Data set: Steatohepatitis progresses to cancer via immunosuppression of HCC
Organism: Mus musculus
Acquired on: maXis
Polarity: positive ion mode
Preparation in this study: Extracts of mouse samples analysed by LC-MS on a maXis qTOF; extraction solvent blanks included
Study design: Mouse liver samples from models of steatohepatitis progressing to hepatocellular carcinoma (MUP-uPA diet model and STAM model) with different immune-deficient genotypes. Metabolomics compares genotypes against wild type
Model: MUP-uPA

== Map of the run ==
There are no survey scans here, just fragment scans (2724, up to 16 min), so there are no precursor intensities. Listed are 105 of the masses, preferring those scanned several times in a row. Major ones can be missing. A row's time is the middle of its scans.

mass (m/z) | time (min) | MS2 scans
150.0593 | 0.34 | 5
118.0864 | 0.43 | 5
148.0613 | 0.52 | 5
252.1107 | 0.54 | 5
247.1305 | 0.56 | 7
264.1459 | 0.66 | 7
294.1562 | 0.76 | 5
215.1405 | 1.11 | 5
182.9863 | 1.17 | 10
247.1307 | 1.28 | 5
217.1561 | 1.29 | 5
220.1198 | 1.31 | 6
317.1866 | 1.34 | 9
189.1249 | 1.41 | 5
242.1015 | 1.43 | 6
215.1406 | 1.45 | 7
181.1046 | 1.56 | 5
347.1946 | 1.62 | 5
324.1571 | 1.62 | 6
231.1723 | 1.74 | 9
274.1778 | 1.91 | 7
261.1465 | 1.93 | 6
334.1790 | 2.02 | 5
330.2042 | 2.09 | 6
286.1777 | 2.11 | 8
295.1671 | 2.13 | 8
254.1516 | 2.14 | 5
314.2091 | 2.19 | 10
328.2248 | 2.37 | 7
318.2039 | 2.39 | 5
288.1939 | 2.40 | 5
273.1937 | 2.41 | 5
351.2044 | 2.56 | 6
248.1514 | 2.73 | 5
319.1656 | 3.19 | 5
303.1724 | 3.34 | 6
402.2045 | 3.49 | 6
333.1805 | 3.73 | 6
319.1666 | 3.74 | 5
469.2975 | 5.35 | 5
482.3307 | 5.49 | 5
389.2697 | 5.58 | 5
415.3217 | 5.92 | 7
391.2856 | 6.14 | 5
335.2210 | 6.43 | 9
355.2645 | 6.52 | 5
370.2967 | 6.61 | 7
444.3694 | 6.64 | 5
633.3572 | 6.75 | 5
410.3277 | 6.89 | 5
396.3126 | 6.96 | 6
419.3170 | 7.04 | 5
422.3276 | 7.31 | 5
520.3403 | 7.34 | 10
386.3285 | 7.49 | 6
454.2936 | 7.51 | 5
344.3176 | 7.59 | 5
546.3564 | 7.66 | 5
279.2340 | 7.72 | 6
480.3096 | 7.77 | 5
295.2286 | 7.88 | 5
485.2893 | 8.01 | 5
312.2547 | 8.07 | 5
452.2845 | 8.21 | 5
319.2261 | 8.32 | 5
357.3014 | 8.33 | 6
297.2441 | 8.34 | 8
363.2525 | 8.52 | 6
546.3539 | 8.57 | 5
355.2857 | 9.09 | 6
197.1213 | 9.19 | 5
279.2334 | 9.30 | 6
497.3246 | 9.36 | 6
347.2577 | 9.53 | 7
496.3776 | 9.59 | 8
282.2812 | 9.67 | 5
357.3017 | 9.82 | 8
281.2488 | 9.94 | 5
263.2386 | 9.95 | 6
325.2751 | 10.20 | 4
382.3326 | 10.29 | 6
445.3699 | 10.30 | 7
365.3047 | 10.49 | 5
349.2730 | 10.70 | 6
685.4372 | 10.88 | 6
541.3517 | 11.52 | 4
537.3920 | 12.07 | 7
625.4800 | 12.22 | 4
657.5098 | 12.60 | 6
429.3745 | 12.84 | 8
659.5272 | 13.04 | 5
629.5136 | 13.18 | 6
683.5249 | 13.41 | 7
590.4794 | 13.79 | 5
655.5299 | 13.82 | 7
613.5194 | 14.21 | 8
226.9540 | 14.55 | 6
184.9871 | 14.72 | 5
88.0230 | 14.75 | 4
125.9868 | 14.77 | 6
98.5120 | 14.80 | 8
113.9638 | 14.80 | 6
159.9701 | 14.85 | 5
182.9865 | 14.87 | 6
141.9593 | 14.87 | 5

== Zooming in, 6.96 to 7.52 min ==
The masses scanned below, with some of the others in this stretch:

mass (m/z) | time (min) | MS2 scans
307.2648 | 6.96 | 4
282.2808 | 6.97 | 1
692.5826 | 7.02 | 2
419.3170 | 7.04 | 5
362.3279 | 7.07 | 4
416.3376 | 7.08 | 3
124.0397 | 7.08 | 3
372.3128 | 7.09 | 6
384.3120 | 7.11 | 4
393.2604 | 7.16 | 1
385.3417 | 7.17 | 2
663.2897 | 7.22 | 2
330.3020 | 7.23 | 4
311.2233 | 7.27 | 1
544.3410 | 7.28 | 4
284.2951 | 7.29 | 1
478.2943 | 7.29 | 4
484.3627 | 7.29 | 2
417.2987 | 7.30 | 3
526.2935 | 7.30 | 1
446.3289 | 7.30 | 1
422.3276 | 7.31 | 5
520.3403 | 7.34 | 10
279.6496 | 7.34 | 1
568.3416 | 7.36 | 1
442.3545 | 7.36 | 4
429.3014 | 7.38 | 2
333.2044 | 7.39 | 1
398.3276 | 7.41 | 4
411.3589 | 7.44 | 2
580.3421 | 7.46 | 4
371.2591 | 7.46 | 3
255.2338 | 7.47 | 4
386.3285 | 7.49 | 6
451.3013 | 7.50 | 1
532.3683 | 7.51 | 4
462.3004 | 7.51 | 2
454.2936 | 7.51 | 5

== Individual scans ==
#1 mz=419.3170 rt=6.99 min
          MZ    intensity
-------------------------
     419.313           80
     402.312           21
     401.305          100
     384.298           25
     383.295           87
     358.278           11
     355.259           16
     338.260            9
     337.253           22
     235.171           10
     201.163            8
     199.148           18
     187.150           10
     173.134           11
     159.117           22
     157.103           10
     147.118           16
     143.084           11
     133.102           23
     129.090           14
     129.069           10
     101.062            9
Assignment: C26H43O4+; most likely C26H42O4 as [M+H]+. No structure assigned. Confidence 0.88. Class: Steroids and steroid derivatives.
Assigned peaks: 129.069: C10H9+; 129.090: C7H13O2+; 133.102: C10H13+; 143.084: C11H11+; 147.118: C11H15+; 157.103: C12H13+; 159.117: C12H15+; 173.134: C13H17+; 187.150: C14H19+; 199.148: C15H19+; 201.163: C15H21+; 235.171: C15H23O2+; 337.253: C24H33O+; 383.295: C26H39O2+ (loss of 2 H2O); 401.305: C26H41O3+ (loss of H2O); 419.313: C26H43O4+ precursor

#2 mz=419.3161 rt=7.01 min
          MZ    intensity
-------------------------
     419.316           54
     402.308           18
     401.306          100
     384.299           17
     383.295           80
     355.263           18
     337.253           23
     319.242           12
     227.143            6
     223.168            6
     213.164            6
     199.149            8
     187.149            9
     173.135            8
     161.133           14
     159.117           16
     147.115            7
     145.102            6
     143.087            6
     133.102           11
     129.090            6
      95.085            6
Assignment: The ion is C26H43O4+. Confidence 1.00. Class: Steroids and steroid derivatives.
Assigned peaks: 95.085: C7H11+; 129.090: C7H13O2+; 133.102: C10H13+; 143.087: C11H11+; 145.102: C11H13+; 159.117: C12H15+; 161.133: C12H17+; 173.135: C13H17+; 187.149: C14H19+; 199.149: C15H19+; 213.164: C16H21+; 223.168: C14H23O2+; 227.143: C16H19O+; 319.242: C24H31+; 337.253: C24H33O+; 355.263: C24H35O2+; 383.295: C26H39O2+ (loss of 2 H2O); 401.306: C26H41O3+ (loss of H2O); 419.316: C26H43O4+ precursor

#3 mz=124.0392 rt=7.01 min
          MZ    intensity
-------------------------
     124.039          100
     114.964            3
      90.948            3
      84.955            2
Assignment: Ion formula probably C6H6NO2+.

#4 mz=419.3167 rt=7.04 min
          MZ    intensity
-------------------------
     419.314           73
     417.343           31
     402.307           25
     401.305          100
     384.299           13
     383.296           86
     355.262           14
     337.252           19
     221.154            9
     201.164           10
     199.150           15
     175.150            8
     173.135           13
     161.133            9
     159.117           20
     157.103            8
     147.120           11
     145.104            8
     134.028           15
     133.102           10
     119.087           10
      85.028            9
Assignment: C26H43O4+; most likely C26H42O4 as [M+H]+. No structure assigned. Confidence 0.88. Class: Steroids and steroid derivatives.
Assigned peaks: 85.028: C4H5O2+; 119.087: C9H11+; 133.102: C10H13+; 157.103: C12H13+; 159.117: C12H15+; 161.133: C12H17+; 175.150: C13H19+; 199.150: C15H19+; 201.164: C15H21+; 221.154: C14H21O2+; 337.252: C24H33O+; 355.262: C24H35O2+; 383.296: C26H39O2+ (loss of 2 H2O); 401.305: C26H41O3+ (loss of H2O); 419.314: C26H43O4+ precursor

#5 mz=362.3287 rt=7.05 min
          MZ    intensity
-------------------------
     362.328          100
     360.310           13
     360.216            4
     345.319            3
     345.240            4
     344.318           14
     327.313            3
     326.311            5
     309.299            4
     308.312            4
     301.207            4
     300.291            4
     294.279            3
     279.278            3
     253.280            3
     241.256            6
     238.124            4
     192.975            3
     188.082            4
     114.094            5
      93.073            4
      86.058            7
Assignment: Ion formula probably C20H44NO4+.

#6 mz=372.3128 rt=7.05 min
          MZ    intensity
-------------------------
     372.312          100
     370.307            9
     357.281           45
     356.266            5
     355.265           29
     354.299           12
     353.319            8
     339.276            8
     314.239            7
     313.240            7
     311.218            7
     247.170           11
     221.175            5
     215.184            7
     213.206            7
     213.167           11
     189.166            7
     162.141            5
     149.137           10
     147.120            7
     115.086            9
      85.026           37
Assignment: The ion is C21H42NO4+. This scan alone may not settle the call. Some main peaks are unassigned, so the spectrum may be mixed.

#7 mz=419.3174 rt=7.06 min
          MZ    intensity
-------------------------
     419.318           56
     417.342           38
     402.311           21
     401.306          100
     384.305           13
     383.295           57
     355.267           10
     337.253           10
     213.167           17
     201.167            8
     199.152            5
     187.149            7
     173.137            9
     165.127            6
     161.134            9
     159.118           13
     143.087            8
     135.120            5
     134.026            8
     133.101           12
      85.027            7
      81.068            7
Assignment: C26H43O4+; most likely C26H42O4 as [M+H]+. No structure assigned. Confidence 0.86. Class: Steroids and steroid derivatives.
Assigned peaks: 85.027: C4H5O2+; 133.101: C10H13+; 143.087: C11H11+; 159.118: C12H15+; 161.134: C12H17+; 165.127: C11H17O+; 187.149: C14H19+; 213.167: C16H21+; 337.253: C24H33O+; 355.267: C24H35O2+; 383.295: C26H39O2+ (loss of 2 H2O); 401.306: C26H41O3+ (loss of H2O); 419.318: C26H43O4+ precursor

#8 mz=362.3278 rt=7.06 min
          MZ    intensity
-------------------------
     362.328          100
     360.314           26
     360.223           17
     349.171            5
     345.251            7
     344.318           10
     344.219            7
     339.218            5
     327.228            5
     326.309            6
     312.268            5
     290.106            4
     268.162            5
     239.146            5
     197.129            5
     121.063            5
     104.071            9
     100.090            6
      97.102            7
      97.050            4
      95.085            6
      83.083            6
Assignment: Ion formula probably C20H44NO4+.

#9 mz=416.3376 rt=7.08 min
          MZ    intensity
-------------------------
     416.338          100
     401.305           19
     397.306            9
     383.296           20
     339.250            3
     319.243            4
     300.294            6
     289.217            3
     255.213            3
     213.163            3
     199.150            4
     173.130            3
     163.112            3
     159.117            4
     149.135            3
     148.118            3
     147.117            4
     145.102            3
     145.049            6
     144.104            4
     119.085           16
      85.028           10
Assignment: CAR 16:0;O, C23H45NO5, [M+H]+; acylcarnitine by its class-specific fragments.
Assigned peaks: 85.028: C4H5O2+; 119.085: C9H11+; 144.104: C7H14NO2+; 145.049: C6H9O4+; 145.102: C11H13+; 147.117: C11H15+; 159.117: C12H15+; 163.112: C11H15O+; 199.150: C15H19+; 213.163: C16H21+; 339.250: C20H35O4+; 416.338: C23H46NO5+ precursor

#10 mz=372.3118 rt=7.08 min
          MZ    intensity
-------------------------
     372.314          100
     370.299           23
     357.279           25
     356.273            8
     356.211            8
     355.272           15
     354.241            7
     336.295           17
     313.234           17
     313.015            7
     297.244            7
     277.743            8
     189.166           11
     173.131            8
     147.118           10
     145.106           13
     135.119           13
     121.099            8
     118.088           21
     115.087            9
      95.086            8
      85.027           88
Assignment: Ion formula probably C21H42NO4+. Confidence 0.61.
Assigned peaks: 85.027: C4H5O2+; 95.086: C7H11+; 118.088: C5H12NO2+; 135.119: C10H15+; 147.118: C11H15+; 173.131: C13H17+; 189.166: C14H21+; 297.244: C18H33O3+ (loss of C3H9NO); 336.295: C21H38NO2+ (loss of 2 H2O); 372.314: C21H42NO4+ precursor

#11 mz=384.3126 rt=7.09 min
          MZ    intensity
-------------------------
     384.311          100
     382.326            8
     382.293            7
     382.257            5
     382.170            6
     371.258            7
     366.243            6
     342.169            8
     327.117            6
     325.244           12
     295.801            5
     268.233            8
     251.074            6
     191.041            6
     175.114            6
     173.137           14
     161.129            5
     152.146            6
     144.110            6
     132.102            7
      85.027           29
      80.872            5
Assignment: Ion formula probably C22H42NO4+. This scan alone may not settle the call.

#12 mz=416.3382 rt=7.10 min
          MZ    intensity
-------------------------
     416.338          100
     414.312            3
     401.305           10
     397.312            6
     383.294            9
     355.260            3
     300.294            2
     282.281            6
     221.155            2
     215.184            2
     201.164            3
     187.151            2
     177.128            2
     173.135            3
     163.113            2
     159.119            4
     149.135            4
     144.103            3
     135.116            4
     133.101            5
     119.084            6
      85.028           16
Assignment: Fragments are those of a acylcarnitine. Mass fits CAR 16:0;O, C23H45NO5, as [M+H]+.
Assigned peaks: 85.028: C4H5O2+; 119.084: C9H11+; 133.101: C10H13+; 135.116: C10H15+; 144.103: C7H14NO2+; 159.119: C12H15+; 163.113: C11H15O+; 173.135: C13H17+; 177.128: C12H17O+; 201.164: C15H21+; 221.155: C14H21O2+; 282.281: C18H36NO+; 300.294: C18H38NO2+; 416.338: C23H46NO5+ precursor

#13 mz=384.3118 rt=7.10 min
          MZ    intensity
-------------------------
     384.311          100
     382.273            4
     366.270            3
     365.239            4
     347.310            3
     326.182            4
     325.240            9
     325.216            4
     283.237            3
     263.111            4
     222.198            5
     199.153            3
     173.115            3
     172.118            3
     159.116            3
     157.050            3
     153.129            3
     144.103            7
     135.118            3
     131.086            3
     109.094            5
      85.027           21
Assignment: Lipid: CAR 15:1 (C22H41NO4, [M+H]+).
Assigned peaks: 85.027: C4H5O2+; 131.086: C10H11+; 135.118: C10H15+; 144.103: C7H14NO2+; 153.129: C10H17O+; 157.050: C7H9O4+; 159.116: C12H15+; 325.240: C19H33O4+ (loss of C3H9N); 384.311: C22H42NO4+ precursor

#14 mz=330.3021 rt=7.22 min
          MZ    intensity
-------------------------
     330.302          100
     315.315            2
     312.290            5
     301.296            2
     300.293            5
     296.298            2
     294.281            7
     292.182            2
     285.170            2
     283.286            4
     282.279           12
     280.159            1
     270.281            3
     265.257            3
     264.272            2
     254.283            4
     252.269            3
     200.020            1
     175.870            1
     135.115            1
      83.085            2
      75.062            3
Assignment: The ion is C19H40NO3+. Confidence 0.97.
Assigned peaks: 83.085: C6H11+; 252.269: C17H34N+ (loss of C2H6O3); 254.283: C17H36N+ (loss of C2H4O3); 264.272: C18H34N+; 270.281: C17H36NO+ (loss of C2H4O2); 282.279: C18H36NO+ (loss of CH4O2); 294.281: C19H36NO+ (loss of 2 H2O); 300.293: C18H38NO2+ (loss of CH2O); 312.290: C19H38NO2+ (loss of H2O); 330.302: C19H40NO3+ precursor

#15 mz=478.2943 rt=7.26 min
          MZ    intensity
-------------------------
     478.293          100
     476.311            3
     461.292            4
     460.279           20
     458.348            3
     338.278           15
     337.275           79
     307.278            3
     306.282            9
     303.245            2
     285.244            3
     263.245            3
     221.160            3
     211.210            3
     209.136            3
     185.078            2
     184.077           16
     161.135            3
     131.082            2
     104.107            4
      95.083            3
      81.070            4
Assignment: The ion is C23H45NO7P+. Confidence 1.00. Class: Glycerophospholipids.
Assigned peaks: 81.070: C6H9+; 104.107: C5H14NO+; 184.077: C12H10NO+; 306.282: C20H36NO+; 337.275: C21H37O3+; 460.279: C23H43NO6P+ (loss of H2O); 478.293: C23H45NO7P+ precursor

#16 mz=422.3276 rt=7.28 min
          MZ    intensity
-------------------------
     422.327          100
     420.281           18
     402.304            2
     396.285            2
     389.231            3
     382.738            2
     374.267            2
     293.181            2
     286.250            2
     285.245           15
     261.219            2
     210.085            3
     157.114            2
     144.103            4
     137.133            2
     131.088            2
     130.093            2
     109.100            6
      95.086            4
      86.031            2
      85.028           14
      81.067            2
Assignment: acylcarnitine; CAR 18:3; C25H43NO4; [M+H]+. The chain is known only by its carbons and double bonds.
Assigned peaks: 85.028: C4H5O2+; 95.086: C7H11+; 109.100: C8H13+; 131.088: C10H11+; 137.133: C10H17+; 144.103: C7H14NO2+; 261.219: C18H29O+; 285.245: C17H33O3+; 374.267: C23H36NO3+; 422.327: C25H44NO4+ precursor

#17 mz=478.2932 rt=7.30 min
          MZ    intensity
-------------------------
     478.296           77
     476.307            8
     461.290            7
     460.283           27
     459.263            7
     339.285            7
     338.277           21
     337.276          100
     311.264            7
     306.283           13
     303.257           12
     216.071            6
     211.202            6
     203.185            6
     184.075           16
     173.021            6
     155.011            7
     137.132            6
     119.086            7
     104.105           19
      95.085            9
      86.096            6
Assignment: The ion is C23H45NO7P+. Confidence 0.99. Class: Glycerophospholipids.
Assigned peaks: 86.096: C5H12N+; 95.085: C7H11+; 119.086: C9H11+; 137.132: C10H17+; 155.011: C3H8O5P+; 173.021: C3H10O6P+; 306.283: C20H36NO+; 337.276: C21H37O3+; 460.283: C23H43NO6P+ (loss of H2O); 478.296: C23H45NO7P+ precursor

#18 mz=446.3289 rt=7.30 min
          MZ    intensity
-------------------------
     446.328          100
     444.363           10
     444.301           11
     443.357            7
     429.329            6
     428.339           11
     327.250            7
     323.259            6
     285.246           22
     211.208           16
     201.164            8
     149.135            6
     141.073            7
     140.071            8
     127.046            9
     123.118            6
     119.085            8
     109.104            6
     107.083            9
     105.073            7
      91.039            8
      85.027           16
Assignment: Ion formula probably C27H44NO4+.

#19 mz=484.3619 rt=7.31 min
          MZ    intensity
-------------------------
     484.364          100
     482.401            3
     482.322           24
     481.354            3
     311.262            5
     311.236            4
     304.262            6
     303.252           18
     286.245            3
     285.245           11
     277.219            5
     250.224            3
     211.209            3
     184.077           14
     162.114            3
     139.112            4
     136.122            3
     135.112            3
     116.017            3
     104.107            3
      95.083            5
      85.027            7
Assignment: Small ions: 135.112 C5H15N2O2+, 104.107 C5H14NO+.

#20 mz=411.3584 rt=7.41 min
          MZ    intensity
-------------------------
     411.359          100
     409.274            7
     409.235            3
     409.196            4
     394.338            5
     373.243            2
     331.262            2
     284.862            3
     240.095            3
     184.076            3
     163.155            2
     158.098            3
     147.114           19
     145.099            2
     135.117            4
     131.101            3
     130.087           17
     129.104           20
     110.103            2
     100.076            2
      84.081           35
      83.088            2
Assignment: C24H47N2O3+; most likely C24H46N2O3 as [M+H]+. No structure assigned. Confidence 0.90. Class: Carboxylic acids and derivatives.
Assigned peaks: 84.081: C5H10N+; 100.076: C5H10NO+; 129.104: C6H13N2O+; 130.087: C6H12NO2+; 135.117: C10H15+; 145.099: C6H13N2O2+; 147.114: C6H15N2O2+; 158.098: C11H12N+; 411.359: C24H47N2O3+ precursor

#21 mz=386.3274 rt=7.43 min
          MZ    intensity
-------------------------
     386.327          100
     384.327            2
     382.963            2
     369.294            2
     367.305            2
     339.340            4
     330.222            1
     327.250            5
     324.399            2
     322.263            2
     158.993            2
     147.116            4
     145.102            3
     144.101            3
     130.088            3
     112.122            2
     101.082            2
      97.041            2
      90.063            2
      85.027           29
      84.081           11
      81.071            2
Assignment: CAR 15:0, C22H43NO4, [M+H]+; acylcarnitine by its class-specific fragments.
Assigned peaks: 81.071: C6H9+; 84.081: C5H10N+; 85.027: C4H5O2+; 130.088: C6H12NO2+; 144.101: C7H14NO2+; 145.102: C11H13+; 147.116: C11H15+; 327.250: C19H35O4+ (loss of C3H9N); 386.327: C22H44NO4+ precursor

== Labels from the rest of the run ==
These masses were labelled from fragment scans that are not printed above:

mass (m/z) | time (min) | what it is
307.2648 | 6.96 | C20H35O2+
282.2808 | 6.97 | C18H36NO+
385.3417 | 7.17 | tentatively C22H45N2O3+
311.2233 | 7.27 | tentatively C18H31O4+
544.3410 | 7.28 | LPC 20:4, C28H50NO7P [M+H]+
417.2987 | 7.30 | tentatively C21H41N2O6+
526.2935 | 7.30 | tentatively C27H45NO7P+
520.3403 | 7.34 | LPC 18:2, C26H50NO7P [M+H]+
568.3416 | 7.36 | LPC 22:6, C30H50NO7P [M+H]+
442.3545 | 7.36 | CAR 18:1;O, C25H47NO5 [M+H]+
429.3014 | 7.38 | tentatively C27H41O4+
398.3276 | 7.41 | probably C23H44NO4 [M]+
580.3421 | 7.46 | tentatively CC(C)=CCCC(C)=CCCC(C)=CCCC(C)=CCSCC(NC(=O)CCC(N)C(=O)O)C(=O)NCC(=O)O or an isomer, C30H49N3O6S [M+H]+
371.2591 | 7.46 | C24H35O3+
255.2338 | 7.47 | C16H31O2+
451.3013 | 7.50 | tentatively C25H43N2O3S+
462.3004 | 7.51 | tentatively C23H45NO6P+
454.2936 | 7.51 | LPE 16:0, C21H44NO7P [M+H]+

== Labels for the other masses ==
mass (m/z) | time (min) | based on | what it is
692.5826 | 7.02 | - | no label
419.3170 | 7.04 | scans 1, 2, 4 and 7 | probably C26H42O4 [M+H]+
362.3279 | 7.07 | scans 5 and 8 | tentatively C20H44NO4+
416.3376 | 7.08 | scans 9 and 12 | CAR 16:0;O, C23H45NO5 [M+H]+
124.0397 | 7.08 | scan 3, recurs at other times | tentatively C6H6NO2+ (perhaps background, or a peak's tail)
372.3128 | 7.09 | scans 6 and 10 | probably C21H42NO4+ (the spectrum may be mixed)
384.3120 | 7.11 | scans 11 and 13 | CAR 15:1, C22H41NO4 [M+H]+
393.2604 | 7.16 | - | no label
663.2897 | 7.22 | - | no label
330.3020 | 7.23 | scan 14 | C19H40NO3+
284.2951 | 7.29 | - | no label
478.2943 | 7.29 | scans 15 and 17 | C23H45NO7P+
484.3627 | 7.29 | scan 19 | no label
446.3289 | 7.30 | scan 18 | tentatively C27H44NO4+
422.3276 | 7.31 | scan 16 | CAR 18:3, C25H43NO4 [M+H]+
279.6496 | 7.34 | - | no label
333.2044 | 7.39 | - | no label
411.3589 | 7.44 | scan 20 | probably C24H46N2O3 [M+H]+
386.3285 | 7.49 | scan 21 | CAR 15:0, C22H43NO4 [M+H]+
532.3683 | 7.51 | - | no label